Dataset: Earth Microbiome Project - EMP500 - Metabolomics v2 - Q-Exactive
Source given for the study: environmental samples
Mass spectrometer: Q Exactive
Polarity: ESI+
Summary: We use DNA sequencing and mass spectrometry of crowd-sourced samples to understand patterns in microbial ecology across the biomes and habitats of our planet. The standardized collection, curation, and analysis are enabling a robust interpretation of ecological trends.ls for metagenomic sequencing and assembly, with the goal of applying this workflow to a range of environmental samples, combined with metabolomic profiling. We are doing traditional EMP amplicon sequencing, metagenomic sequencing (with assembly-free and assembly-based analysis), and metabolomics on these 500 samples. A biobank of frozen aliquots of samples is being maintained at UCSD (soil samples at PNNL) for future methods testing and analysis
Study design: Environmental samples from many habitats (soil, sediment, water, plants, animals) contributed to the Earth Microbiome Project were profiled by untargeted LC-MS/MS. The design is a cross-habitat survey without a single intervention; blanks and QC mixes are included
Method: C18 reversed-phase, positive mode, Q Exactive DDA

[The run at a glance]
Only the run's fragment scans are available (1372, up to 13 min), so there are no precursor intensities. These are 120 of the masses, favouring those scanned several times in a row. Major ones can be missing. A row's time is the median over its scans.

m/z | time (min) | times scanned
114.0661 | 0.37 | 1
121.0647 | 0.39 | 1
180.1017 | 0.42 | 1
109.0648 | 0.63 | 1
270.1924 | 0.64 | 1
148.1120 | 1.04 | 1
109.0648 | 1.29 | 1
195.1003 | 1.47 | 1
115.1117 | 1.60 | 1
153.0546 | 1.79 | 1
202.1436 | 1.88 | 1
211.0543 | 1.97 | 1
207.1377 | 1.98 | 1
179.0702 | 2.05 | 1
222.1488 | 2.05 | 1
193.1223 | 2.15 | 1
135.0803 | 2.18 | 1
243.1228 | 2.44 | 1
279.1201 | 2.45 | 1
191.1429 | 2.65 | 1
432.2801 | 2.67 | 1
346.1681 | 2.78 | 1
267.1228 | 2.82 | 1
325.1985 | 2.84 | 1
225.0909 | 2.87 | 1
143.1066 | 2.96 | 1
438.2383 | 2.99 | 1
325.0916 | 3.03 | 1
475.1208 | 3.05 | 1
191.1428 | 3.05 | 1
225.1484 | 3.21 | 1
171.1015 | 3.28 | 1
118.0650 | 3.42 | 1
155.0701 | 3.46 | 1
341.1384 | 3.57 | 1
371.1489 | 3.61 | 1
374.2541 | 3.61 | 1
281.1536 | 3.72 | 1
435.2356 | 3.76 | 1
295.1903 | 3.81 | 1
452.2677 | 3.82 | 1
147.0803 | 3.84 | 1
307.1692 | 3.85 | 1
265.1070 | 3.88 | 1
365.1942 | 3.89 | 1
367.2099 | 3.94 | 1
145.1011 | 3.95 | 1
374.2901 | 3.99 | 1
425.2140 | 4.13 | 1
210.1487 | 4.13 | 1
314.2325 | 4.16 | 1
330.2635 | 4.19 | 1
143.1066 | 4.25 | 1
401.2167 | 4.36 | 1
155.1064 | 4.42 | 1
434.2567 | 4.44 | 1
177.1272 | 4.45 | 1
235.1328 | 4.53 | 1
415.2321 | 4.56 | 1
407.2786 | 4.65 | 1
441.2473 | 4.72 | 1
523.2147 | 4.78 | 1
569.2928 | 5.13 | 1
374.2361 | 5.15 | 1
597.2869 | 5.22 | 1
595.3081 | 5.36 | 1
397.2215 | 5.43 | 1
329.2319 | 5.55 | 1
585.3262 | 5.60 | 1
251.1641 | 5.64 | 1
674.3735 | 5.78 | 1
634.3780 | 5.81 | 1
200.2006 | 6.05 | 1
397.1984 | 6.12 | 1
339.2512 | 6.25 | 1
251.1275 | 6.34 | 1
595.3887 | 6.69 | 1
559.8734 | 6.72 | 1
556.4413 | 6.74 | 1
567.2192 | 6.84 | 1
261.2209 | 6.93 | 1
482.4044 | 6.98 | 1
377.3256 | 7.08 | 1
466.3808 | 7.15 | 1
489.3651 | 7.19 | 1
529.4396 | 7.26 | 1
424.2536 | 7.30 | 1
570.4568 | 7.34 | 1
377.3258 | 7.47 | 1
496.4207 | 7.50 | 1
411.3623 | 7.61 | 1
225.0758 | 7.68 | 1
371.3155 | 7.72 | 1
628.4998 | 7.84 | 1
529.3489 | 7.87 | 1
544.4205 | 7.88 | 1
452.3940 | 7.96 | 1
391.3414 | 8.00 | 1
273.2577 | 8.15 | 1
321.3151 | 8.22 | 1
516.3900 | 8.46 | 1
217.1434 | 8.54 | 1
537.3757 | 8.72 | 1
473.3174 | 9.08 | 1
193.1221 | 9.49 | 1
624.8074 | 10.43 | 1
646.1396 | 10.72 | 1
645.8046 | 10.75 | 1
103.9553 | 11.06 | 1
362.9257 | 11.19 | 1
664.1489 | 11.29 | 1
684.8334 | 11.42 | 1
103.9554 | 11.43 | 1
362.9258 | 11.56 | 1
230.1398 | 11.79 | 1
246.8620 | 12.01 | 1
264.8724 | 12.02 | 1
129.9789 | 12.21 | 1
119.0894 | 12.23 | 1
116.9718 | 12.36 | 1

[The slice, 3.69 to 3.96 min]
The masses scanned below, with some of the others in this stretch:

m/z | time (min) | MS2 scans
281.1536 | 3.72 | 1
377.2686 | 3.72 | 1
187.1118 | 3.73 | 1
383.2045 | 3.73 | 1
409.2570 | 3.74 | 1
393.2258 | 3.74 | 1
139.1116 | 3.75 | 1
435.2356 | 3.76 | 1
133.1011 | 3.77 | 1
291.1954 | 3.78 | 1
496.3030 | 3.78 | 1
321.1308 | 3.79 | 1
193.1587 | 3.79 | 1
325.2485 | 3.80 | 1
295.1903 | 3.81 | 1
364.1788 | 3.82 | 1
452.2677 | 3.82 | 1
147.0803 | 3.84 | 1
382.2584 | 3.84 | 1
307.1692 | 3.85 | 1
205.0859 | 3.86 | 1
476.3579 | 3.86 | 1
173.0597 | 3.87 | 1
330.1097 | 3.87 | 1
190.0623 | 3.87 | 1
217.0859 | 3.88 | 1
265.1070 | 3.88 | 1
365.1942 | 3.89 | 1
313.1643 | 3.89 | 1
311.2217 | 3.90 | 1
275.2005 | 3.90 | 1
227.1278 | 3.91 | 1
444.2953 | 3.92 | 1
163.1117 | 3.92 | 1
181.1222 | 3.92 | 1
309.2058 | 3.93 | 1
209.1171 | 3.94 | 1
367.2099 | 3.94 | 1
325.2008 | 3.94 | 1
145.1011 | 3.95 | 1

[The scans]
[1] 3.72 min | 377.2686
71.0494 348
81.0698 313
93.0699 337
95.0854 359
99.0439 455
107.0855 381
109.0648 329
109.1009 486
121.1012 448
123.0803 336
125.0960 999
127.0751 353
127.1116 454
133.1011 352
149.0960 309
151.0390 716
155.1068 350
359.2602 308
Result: Composition C23H37O4+; not identified further. This scan alone may not settle the call. Estimated probability 0.98.
Assigned peaks:
  71.0494: C4H7O+
  81.0698: C6H9+
  93.0699: C7H9+
  95.0854: C7H11+
  99.0439: C5H7O2+
  107.0855: C8H11+
  109.0648: C7H9O+
  109.1009: C8H13+
  121.1012: C9H13+
  123.0803: C8H11O+
  125.0960: C8H13O+
  127.0751: C7H11O2+
  127.1116: C8H15O+
  133.1011: C10H13+
  149.0960: C10H13O+
  151.0390: C8H7O3+
  155.1068: C9H15O2+

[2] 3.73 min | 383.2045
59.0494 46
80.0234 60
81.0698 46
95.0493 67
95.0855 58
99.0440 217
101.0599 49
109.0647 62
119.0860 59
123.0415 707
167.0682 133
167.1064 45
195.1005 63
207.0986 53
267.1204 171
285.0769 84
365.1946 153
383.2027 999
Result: Tentative composition C18H32NaO7+. Another ion of the same compound would help confirm this. Estimated probability 0.62.
Assigned peaks:
  59.0494: C3H7O+
  81.0698: C6H9+
  95.0493: C6H7O+
  95.0855: C7H11+
  99.0440: C5H7O2+
  101.0599: C5H9O2+
  109.0647: C7H9O+
  119.0860: C9H11+
  123.0415: C5H8NaO2+
  167.0682: C7H12NaO3+
  167.1064: C10H15O2+
  195.1005: C11H15O3+
  207.0986: C10H16NaO3+
  267.1204: C12H20NaO5+
  383.2027: C18H32NaO7+ (precursor)

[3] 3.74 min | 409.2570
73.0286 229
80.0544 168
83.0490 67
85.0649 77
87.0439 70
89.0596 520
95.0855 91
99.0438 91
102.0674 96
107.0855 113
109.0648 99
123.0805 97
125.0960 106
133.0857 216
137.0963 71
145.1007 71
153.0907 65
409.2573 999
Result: Small ions: 145.1007 C11H13+, 137.0963 C9H13O+, 133.0857 C6H13O3+, 125.0960 C8H13O+, 123.0805 C8H11O+, 109.0648 C7H9O+, 107.0855 C8H11+, 99.0438 C5H7O2+, 95.0855 C7H11+, 89.0596 C4H9O2+, 87.0439 C4H7O2+, 85.0649 C5H9O+, 83.0490 C5H7O+, 73.0286 C3H5O2+. Possible markers: 133.0857 (polyethylene glycol unit), 89.0596 (polyethylene glycol unit).

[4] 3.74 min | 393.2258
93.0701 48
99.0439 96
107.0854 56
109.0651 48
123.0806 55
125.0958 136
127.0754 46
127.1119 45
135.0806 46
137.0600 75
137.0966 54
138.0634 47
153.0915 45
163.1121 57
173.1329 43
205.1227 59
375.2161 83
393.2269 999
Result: Precursor loses H2O to 375.2161. Formula candidates: C22H33O6+ 0.72. Under C22H33O6+: assigned ions: 375.2161 C22H31O5+, 205.1227 C13H17O2+, 173.1329 C13H17+, 163.1121 C11H15O+, 153.0915 C9H13O2+, 137.0966 C9H13O+, 137.0600 C8H9O2+, 135.0806 C9H11O+, 127.1119 C8H15O+, 127.0754 C7H11O2+, 125.0958 C8H13O+, 123.0806 C8H11O+, 109.0651 C7H9O+, 107.0854 C8H11+, 99.0439 C5H7O2+, 93.0701 C7H9+.

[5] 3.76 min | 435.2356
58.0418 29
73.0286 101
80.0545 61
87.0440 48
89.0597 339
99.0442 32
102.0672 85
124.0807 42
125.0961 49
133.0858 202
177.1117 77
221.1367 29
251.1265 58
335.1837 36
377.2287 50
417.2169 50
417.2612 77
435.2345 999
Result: Tentative composition C22H36NaO7+. This scan alone may not settle the call. Estimated probability 0.78.
Assigned peaks:
  73.0286: C3H5O2+
  87.0440: C4H7O2+
  89.0597: C4H9O2+
  99.0442: C5H7O2+
  125.0961: C8H13O+
  133.0858: C6H13O3+
  177.1117: C8H17O4+
  377.2287: C20H34NaO5+ (C2H2O2 lost)
  435.2345: C22H36NaO7+ (precursor)

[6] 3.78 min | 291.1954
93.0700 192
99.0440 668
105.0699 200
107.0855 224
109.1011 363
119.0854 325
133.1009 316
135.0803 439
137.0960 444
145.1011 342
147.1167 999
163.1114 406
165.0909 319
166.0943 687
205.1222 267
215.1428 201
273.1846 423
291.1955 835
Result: Ion C18H27O3+, likely [M+H]+ of C18H26O3; structure open. Estimated probability 0.79.
Assigned peaks:
  93.0700: C7H9+
  99.0440: C5H7O2+
  105.0699: C8H9+
  107.0855: C8H11+
  109.1011: C8H13+
  119.0854: C9H11+
  133.1009: C10H13+
  135.0803: C9H11O+
  137.0960: C9H13O+
  145.1011: C11H13+
  147.1167: C11H15+
  163.1114: C11H15O+
  165.0909: C10H13O2+
  205.1222: C13H17O2+ (C5H10O lost)
  215.1428: C15H19O+ (C3H8O2 lost)
  273.1846: C18H25O2+ (H2O lost)
  291.1955: C18H27O3+ (precursor)

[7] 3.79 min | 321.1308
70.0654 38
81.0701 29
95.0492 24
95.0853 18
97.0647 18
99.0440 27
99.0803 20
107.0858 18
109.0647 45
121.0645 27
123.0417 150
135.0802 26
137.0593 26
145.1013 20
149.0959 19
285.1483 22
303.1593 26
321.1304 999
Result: Small ions: 149.0959 C10H13O+, 145.1013 C11H13+, 135.0802 C9H11O+, 121.0645 C8H9O+, 109.0647 C7H9O+, 107.0858 C8H11+, 99.0803 C6H11O+, 99.0440 C5H7O2+, 97.0647 C6H9O+, 95.0853 C7H11+, 95.0492 C6H7O+, 81.0701 C6H9+, 70.0654 C4H8N+. Possible markers: 70.0654 (proline immonium).

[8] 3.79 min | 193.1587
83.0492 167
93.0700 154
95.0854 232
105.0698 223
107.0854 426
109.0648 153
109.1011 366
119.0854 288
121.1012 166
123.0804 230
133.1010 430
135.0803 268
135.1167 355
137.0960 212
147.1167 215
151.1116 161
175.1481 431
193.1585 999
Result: Composition C13H21O+; not identified further. Estimated probability 1.00.
Assigned peaks:
  83.0492: C5H7O+
  93.0700: C7H9+
  95.0854: C7H11+ (C6H10O lost)
  105.0698: C8H9+ (C5H12O lost)
  107.0854: C8H11+ (C5H10O lost)
  109.0648: C7H9O+ (C6H12 lost)
  109.1011: C8H13+ (C5H8O lost)
  119.0854: C9H11+ (C4H10O lost)
  121.1012: C9H13+ (C4H8O lost)
  123.0804: C8H11O+ (C5H10 lost)
  133.1010: C10H13+ (C3H8O lost)
  135.0803: C9H11O+ (C4H10 lost)
  135.1167: C10H15+ (C3H6O lost)
  137.0960: C9H13O+ (C4H8 lost)
  147.1167: C11H15+ (C2H6O lost)
  151.1116: C10H15O+ (C3H6 lost)
  175.1481: C13H19+ (H2O lost)
  193.1585: C13H21O+ (precursor)

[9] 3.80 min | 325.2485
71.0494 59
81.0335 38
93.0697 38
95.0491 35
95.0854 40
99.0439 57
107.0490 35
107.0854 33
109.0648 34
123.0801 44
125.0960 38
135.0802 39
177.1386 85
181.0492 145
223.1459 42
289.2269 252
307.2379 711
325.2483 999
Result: Ion C18H33N2O3+, likely [M+H]+ of C18H32N2O3; structure open. Estimated probability 0.74.
Assigned peaks:
  71.0494: C4H7O+
  81.0335: C5H5O+
  93.0697: C7H9+
  95.0491: C6H7O+
  95.0854: C7H11+
  99.0439: C5H7O2+
  107.0490: C7H7O+
  107.0854: C8H11+
  109.0648: C7H9O+
  123.0801: C8H11O+
  125.0960: C8H13O+
  135.0802: C9H11O+
  177.1386: C11H17N2+
  289.2269: C18H29N2O+ (2 H2O lost)
  307.2379: C18H31N2O2+ (H2O lost)
  325.2483: C18H33N2O3+ (precursor)

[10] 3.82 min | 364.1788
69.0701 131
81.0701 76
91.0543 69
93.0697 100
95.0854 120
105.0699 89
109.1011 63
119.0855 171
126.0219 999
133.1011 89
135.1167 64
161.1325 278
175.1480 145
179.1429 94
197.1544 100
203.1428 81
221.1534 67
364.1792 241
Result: Tentative composition C16H30NO6S+. Estimated probability 0.54.
Assigned peaks:
  69.0701: C5H9+
  81.0701: C6H9+
  91.0543: C7H7+
  93.0697: C7H9+
  95.0854: C7H11+
  105.0699: C8H9+
  109.1011: C8H13+
  119.0855: C9H11+
  126.0219: C2H8NO3S+
  133.1011: C10H13+
  135.1167: C10H15+
  161.1325: C12H17+
  175.1480: C13H19+
  179.1429: C12H19O+
  203.1428: C14H19O+
  221.1534: C14H21O2+
  364.1792: C16H30NO6S+ (precursor)

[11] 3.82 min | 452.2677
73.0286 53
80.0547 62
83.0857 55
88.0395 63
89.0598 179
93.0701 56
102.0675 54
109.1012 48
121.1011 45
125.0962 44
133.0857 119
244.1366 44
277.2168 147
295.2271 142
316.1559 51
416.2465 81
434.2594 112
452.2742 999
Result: Precursor loses 2 H2O to 416.2465. Small ions: 133.0857 C6H13O3+, 125.0962 C8H13O+, 121.1011 C9H13+, 109.1012 C8H13+, 93.0701 C7H9+, 89.0598 C4H9O2+, 88.0395 C3H6NO2+, 83.0857 C6H11+, 73.0286 C3H5O2+. Possible markers: 133.0857 (polyethylene glycol unit), 89.0598 (polyethylene glycol unit).

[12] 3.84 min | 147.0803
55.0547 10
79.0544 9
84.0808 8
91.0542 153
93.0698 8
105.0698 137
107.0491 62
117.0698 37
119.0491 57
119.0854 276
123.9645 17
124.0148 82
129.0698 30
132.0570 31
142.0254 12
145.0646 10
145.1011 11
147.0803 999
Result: Composition C10H11O+; not identified further. Estimated probability 1.00.
Assigned peaks:
  91.0542: C7H7+ (C3H4O lost)
  105.0698: C8H9+ (C2H2O lost)
  107.0491: C7H7O+ (C3H4 lost)
  117.0698: C9H9+ (CH2O lost)
  119.0491: C8H7O+ (C2H4 lost)
  119.0854: C9H11+ (CO lost)
  129.0698: C10H9+ (H2O lost)
  132.0570: C9H8O+•
  147.0803: C10H11O+ (precursor)

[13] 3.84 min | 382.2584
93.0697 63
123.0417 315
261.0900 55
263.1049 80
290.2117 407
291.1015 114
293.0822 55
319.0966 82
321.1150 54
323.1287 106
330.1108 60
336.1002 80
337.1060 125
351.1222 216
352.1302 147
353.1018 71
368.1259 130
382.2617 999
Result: Small ions: 93.0697 C7H9+.

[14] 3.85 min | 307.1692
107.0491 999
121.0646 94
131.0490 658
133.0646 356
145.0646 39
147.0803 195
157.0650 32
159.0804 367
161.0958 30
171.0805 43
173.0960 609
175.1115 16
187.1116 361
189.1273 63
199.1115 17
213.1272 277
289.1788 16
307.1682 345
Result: Composition C21H23O2+; not identified further. Estimated probability 0.98.
Assigned peaks:
  107.0491: C7H7O+
  121.0646: C8H9O+
  131.0490: C9H7O+
  133.0646: C9H9O+
  147.0803: C10H11O+
  159.0804: C11H11O+
  171.0805: C12H11O+
  173.0960: C12H13O+
  187.1116: C13H15O+
  189.1273: C13H17O+
  213.1272: C15H17O+ (C6H6O lost)
  307.1682: C21H23O2+ (precursor)

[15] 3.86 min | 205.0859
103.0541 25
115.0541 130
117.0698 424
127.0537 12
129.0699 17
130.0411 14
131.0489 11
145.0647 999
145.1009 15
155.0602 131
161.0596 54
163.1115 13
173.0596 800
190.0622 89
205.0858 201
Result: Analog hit: Sinapyl alcohol | COc1cc(C=CCO)cc(OC)c1O | [M+H-H2O]+ | delta +12.0000 | +C. Ion formula C12H13O3+. The link is tentative.
Assigned peaks:
  103.0541: C8H7+
  115.0541: C9H7+ (C3H6O3 lost)
  117.0698: C9H9+ (C3H4O3 lost)
  127.0537: C10H7+ (C2H6O3 lost)
  131.0489: C9H7O+ (C3H6O2 lost)
  145.0647: C10H9O+ (C2H4O2 lost)
  161.0596: C10H9O2+ (C2H4O lost)
  173.0596: C11H9O2+ (CH4O lost)
  205.0858: C12H13O3+ (precursor)

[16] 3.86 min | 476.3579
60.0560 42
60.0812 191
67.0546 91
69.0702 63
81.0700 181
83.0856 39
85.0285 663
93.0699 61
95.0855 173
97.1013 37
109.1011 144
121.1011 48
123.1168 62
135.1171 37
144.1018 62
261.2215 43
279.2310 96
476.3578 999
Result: A weak lead: CAR 18:0;O3, C25H49NO7, [M+H]+. Estimated probability 0.81.
Assigned peaks:
  60.0812: C3H10N+
  67.0546: C5H7+
  69.0702: C5H9+
  81.0700: C6H9+
  83.0856: C6H11+
  85.0285: C4H5O2+
  93.0699: C7H9+
  95.0855: C7H11+
  97.1013: C7H13+
  109.1011: C8H13+
  121.1011: C9H13+
  123.1168: C9H15+
  135.1171: C10H15+
  144.1018: C7H14NO2+
  261.2215: C18H29O+
  476.3578: C25H50NO7+ (precursor)

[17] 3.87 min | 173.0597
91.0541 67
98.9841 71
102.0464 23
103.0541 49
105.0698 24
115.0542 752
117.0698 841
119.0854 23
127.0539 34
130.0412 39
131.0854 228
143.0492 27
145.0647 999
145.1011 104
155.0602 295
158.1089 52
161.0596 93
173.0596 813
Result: Composition C11H9O2+; not identified further. Estimated probability 1.00.
Assigned peaks:
  91.0541: C7H7+ (C4H2O2 lost)
  103.0541: C8H7+ (C3H2O2 lost)
  115.0542: C9H7+ (C2H2O2 lost)
  117.0698: C9H9+ (C2O2 lost)
  145.0647: C10H9O+ (CO lost)

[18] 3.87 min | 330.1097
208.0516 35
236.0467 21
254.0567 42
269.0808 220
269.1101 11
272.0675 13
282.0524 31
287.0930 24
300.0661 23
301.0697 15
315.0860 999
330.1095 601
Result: Reads as metal adduct ion. Estimated probability 0.59.

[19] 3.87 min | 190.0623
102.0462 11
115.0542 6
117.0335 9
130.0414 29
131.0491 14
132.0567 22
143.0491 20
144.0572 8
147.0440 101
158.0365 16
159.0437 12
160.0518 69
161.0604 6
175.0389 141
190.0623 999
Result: Probably not a sample metabolite as such: calcium adduct ion, CaC5H14N2O3+. Estimated probability 0.70.

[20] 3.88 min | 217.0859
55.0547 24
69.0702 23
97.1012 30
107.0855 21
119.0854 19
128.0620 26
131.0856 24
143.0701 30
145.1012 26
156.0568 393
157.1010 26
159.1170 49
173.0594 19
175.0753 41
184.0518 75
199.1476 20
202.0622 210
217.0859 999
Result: Composition C13H13O3+; not identified further. Estimated probability 1.00.
Assigned peaks:
  55.0547: C4H7+
  69.0702: C5H9+
  119.0854: C9H11+ (C4H2O3 lost)
  131.0856: C10H11+ (C3H2O3 lost)
  145.1012: C11H13+ (C2O3 lost)
  156.0568: C11H8O+•
  173.0594: C11H9O2+ (C2H4O lost)
  175.0753: C11H11O2+ (C2H2O lost)
  184.0518: C12H8O2+•
  202.0622: C12H10O3+•
  217.0859: C13H13O3+ (precursor)

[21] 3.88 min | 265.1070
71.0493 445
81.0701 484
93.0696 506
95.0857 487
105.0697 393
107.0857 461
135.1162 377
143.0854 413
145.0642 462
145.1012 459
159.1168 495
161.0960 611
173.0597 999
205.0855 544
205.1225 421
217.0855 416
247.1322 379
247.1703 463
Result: Ion C14H17O5+, likely [M+H]+ of C14H16O5; structure open. Estimated probability 0.70.
Assigned peaks:
  71.0493: C4H7O+
  81.0701: C6H9+
  93.0696: C7H9+
  95.0857: C7H11+
  105.0697: C8H9+
  107.0857: C8H11+
  135.1162: C10H15+
  143.0854: C11H11+
  145.0642: C10H9O+
  145.1012: C11H13+
  159.1168: C12H15+
  161.0960: C11H13O+
  173.0597: C11H9O2+ (C3H8O3 lost)
  205.0855: C12H13O3+ (C2H4O2 lost)
  217.0855: C13H13O3+ (CH4O2 lost)

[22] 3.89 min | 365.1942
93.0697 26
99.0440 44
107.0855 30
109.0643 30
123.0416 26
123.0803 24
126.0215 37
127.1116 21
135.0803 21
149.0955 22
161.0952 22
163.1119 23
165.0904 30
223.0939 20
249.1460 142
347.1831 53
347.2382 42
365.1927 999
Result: Tentative composition C18H30NaO6+. Estimated probability 0.56.
Assigned peaks:
  93.0697: C7H9+
  99.0440: C5H7O2+
  107.0855: C8H11+
  109.0643: C7H9O+
  123.0416: C5H8NaO2+
  123.0803: C8H11O+
  127.1116: C8H15O+
  135.0803: C9H11O+
  149.0955: C10H13O+
  161.0952: C11H13O+
  163.1119: C11H15O+
  165.0904: C10H13O2+
  223.0939: C10H16NaO4+
  249.1460: C13H22NaO3+
  347.1831: C18H28NaO5+ (H2O lost)
  365.1927: C18H30NaO6+ (precursor)

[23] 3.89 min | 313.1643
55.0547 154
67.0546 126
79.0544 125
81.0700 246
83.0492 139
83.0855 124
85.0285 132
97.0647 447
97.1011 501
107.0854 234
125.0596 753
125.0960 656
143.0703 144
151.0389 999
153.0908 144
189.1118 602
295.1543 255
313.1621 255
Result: Ion C16H25O6+, likely [M+H]+ of C16H24O6; structure open. Estimated probability 0.84.
Assigned peaks:
  55.0547: C4H7+
  67.0546: C5H7+
  79.0544: C6H7+
  81.0700: C6H9+
  83.0492: C5H7O+
  83.0855: C6H11+
  85.0285: C4H5O2+
  97.0647: C6H9O+
  97.1011: C7H13+
  107.0854: C8H11+
  125.0596: C7H9O2+
  125.0960: C8H13O+
  143.0703: C7H11O3+
  151.0389: C8H7O3+
  153.0908: C9H13O2+
  189.1118: C9H17O4+
  295.1543: C16H23O5+ (H2O lost)
  313.1621: C16H25O6+ (precursor)

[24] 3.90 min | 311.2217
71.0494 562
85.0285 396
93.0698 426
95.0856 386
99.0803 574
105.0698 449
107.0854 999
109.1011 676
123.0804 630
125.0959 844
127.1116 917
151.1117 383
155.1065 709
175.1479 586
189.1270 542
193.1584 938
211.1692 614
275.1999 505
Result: Composition C18H31O4+; not identified further. May be an in-source fragment. Estimated probability 1.00.
Assigned peaks:
  71.0494: C4H7O+
  85.0285: C4H5O2+
  93.0698: C7H9+
  95.0856: C7H11+
  99.0803: C6H11O+
  105.0698: C8H9+
  107.0854: C8H11+
  109.1011: C8H13+
  123.0804: C8H11O+
  125.0959: C8H13O+
  127.1116: C8H15O+
  151.1117: C10H15O+
  155.1065: C9H15O2+
  175.1479: C13H19+
  193.1584: C13H21O+
  211.1692: C13H23O2+
  275.1999: C18H27O2+ (2 H2O lost)

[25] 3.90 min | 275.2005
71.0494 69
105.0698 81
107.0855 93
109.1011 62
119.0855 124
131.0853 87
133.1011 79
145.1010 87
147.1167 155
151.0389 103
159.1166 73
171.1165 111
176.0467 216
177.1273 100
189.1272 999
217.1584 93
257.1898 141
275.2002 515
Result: Composition C18H27O2+; not identified further. May be an in-source fragment. Estimated probability 1.00.
Assigned peaks:
  71.0494: C4H7O+
  105.0698: C8H9+
  107.0855: C8H11+
  109.1011: C8H13+
  119.0855: C9H11+
  131.0853: C10H11+
  133.1011: C10H13+
  145.1010: C11H13+
  147.1167: C11H15+
  159.1166: C12H15+
  171.1165: C13H15+
  177.1273: C12H17O+ (C6H10O lost)
  189.1272: C13H17O+ (C5H10O lost)
  217.1584: C15H21O+ (C3H6O lost)
  257.1898: C18H25O+ (H2O lost)
  275.2002: C18H27O2+ (precursor)

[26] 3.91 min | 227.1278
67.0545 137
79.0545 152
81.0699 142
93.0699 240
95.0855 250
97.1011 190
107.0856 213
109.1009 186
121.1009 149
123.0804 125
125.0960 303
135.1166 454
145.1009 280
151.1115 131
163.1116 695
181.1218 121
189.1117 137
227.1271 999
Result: Ion C12H19O4+, likely [M+H]+ of C12H18O4; structure open. Estimated probability 0.95.
Assigned peaks:
  67.0545: C5H7+
  79.0545: C6H7+
  81.0699: C6H9+
  93.0699: C7H9+
  95.0855: C7H11+
  97.1011: C7H13+
  107.0856: C8H11+
  109.1009: C8H13+
  121.1009: C9H13+
  123.0804: C8H11O+
  125.0960: C8H13O+
  135.1166: C10H15+ (C2H4O4 lost)
  145.1009: C11H13+
  151.1115: C10H15O+ (C2H4O3 lost)
  163.1116: C11H15O+ (CH2O2 + H2O lost)
  181.1218: C11H17O2+ (CH2O2 lost)
  189.1117: C9H17O4+ (C3H2 lost)
  227.1271: C12H19O4+ (precursor)

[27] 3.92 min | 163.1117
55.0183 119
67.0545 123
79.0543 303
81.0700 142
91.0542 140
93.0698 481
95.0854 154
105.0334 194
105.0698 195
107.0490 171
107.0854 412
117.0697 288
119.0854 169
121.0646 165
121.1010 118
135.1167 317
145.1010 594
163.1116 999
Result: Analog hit: Dihydrojasmonic Acid | CCCCCC1C(=O)CCC1CC(=O)O | [M+H-2H2O]+ | delta -14.0157 | -CH2. Ion formula C11H15O+. The scaffold is a hypothesis.
Assigned peaks:
  55.0183: C3H3O+
  67.0545: C5H7+ (C6H8O lost)
  79.0543: C6H7+ (C5H8O lost)
  81.0700: C6H9+ (C5H6O lost)
  91.0542: C7H7+ (C4H8O lost)
  93.0698: C7H9+ (C4H6O lost)
  95.0854: C7H11+ (C4H4O lost)
  105.0698: C8H9+ (C3H6O lost)
  107.0490: C7H7O+ (C4H8 lost)
  107.0854: C8H11+ (C3H4O lost)
  117.0697: C9H9+ (C2H6O lost)
  119.0854: C9H11+ (C2H4O lost)
  121.0646: C8H9O+ (C3H6 lost)
  121.1010: C9H13+ (C2H2O lost)
  135.1167: C10H15+ (CO lost)
  145.1010: C11H13+ (H2O lost)
  163.1116: C11H15O+ (precursor)

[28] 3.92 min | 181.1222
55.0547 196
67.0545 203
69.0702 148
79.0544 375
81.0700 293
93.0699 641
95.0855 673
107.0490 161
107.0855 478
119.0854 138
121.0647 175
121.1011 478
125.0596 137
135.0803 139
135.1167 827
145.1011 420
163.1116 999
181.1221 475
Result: Neutral formula C11H16O2 ([M+H]+); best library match Dihydroactinidiolide, SMILES CC1(C)CCCC2(C)OC(=O)C=C12. (Organoheterocyclic compounds > Benzofurans).
Assigned peaks:
  55.0547: C4H7+
  67.0545: C5H7+
  69.0702: C5H9+
  79.0544: C6H7+
  81.0700: C6H9+
  93.0699: C7H9+ (C4H8O2 lost)
  95.0855: C7H11+ (C4H6O2 lost)
  107.0490: C7H7O+ (C4H10O lost)
  107.0855: C8H11+ (C3H6O2 lost)
  119.0854: C9H11+ (C2H6O2 lost)
  121.0647: C8H9O+ (C3H8O lost)
  121.1011: C9H13+ (C2H4O2 lost)
  125.0596: C7H9O2+ (C4H8 lost)
  135.1167: C10H15+ (CH2O2 lost)
  145.1011: C11H13+ (2 H2O lost)
  163.1116: C11H15O+ (H2O lost)
  181.1221: C11H17O2+ (precursor)

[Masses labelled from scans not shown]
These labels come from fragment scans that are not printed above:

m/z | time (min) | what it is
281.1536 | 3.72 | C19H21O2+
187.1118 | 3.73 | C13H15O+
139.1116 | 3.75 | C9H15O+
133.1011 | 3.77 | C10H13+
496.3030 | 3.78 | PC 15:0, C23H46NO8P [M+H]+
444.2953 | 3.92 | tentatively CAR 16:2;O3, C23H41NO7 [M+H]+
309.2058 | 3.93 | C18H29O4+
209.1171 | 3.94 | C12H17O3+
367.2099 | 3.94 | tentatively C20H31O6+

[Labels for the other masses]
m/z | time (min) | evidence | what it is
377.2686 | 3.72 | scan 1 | probably C23H37O4+
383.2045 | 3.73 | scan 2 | tentatively C18H32NaO7+
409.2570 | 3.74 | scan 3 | unassigned
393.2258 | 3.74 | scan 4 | unassigned
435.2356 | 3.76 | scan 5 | tentatively C22H36NaO7+
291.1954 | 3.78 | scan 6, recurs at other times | probably C18H26O3 [M+H]+ (perhaps background, or a peak's tail)
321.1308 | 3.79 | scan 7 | unassigned
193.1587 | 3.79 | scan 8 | C13H21O+
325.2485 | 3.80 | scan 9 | probably C18H32N2O3 [M+H]+
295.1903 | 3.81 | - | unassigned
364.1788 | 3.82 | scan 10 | tentatively C16H30NO6S+
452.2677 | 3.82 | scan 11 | unassigned
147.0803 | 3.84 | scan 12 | C10H11O+
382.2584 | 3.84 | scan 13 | unassigned
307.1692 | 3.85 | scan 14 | C21H23O2+
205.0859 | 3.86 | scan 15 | C12H13O3+
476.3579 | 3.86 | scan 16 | tentatively CAR 18:0;O3, C25H49NO7 [M+H]+
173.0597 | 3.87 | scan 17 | C11H9O2+
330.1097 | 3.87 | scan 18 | probably a metal adduct ion
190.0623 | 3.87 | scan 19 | probably a calcium adduct ion
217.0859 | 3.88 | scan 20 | C13H13O3+
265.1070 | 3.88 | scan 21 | probably C14H16O5 [M+H]+
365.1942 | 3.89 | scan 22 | tentatively C18H30NaO6+
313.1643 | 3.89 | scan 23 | probably C16H24O6 [M+H]+
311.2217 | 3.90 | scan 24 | C18H31O4+
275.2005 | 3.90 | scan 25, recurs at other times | C18H27O2+ (perhaps background, or a peak's tail)
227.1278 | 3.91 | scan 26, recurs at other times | probably C12H18O4 [M+H]+ (perhaps background, or a peak's tail)
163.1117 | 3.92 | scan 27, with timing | probably [M+H-H2O]+ of the molecule that gives 181.1222 (putatively Dihydroactinidiolide)
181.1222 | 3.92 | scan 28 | putatively Dihydroactinidiolide, C11H16O2 [M+H]+
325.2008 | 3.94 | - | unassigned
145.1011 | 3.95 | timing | probably [M+H-2H2O]+ of the molecule that gives 181.1222 (putatively Dihydroactinidiolide)

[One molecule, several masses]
- At 3.92 min, 3 masses probably come from one molecule, putatively Dihydroactinidiolide (C11H16O2): 181.1222 [M+H]+, 163.1117 [M+H-H2O]+ and 145.1011 [M+H-2H2O]+.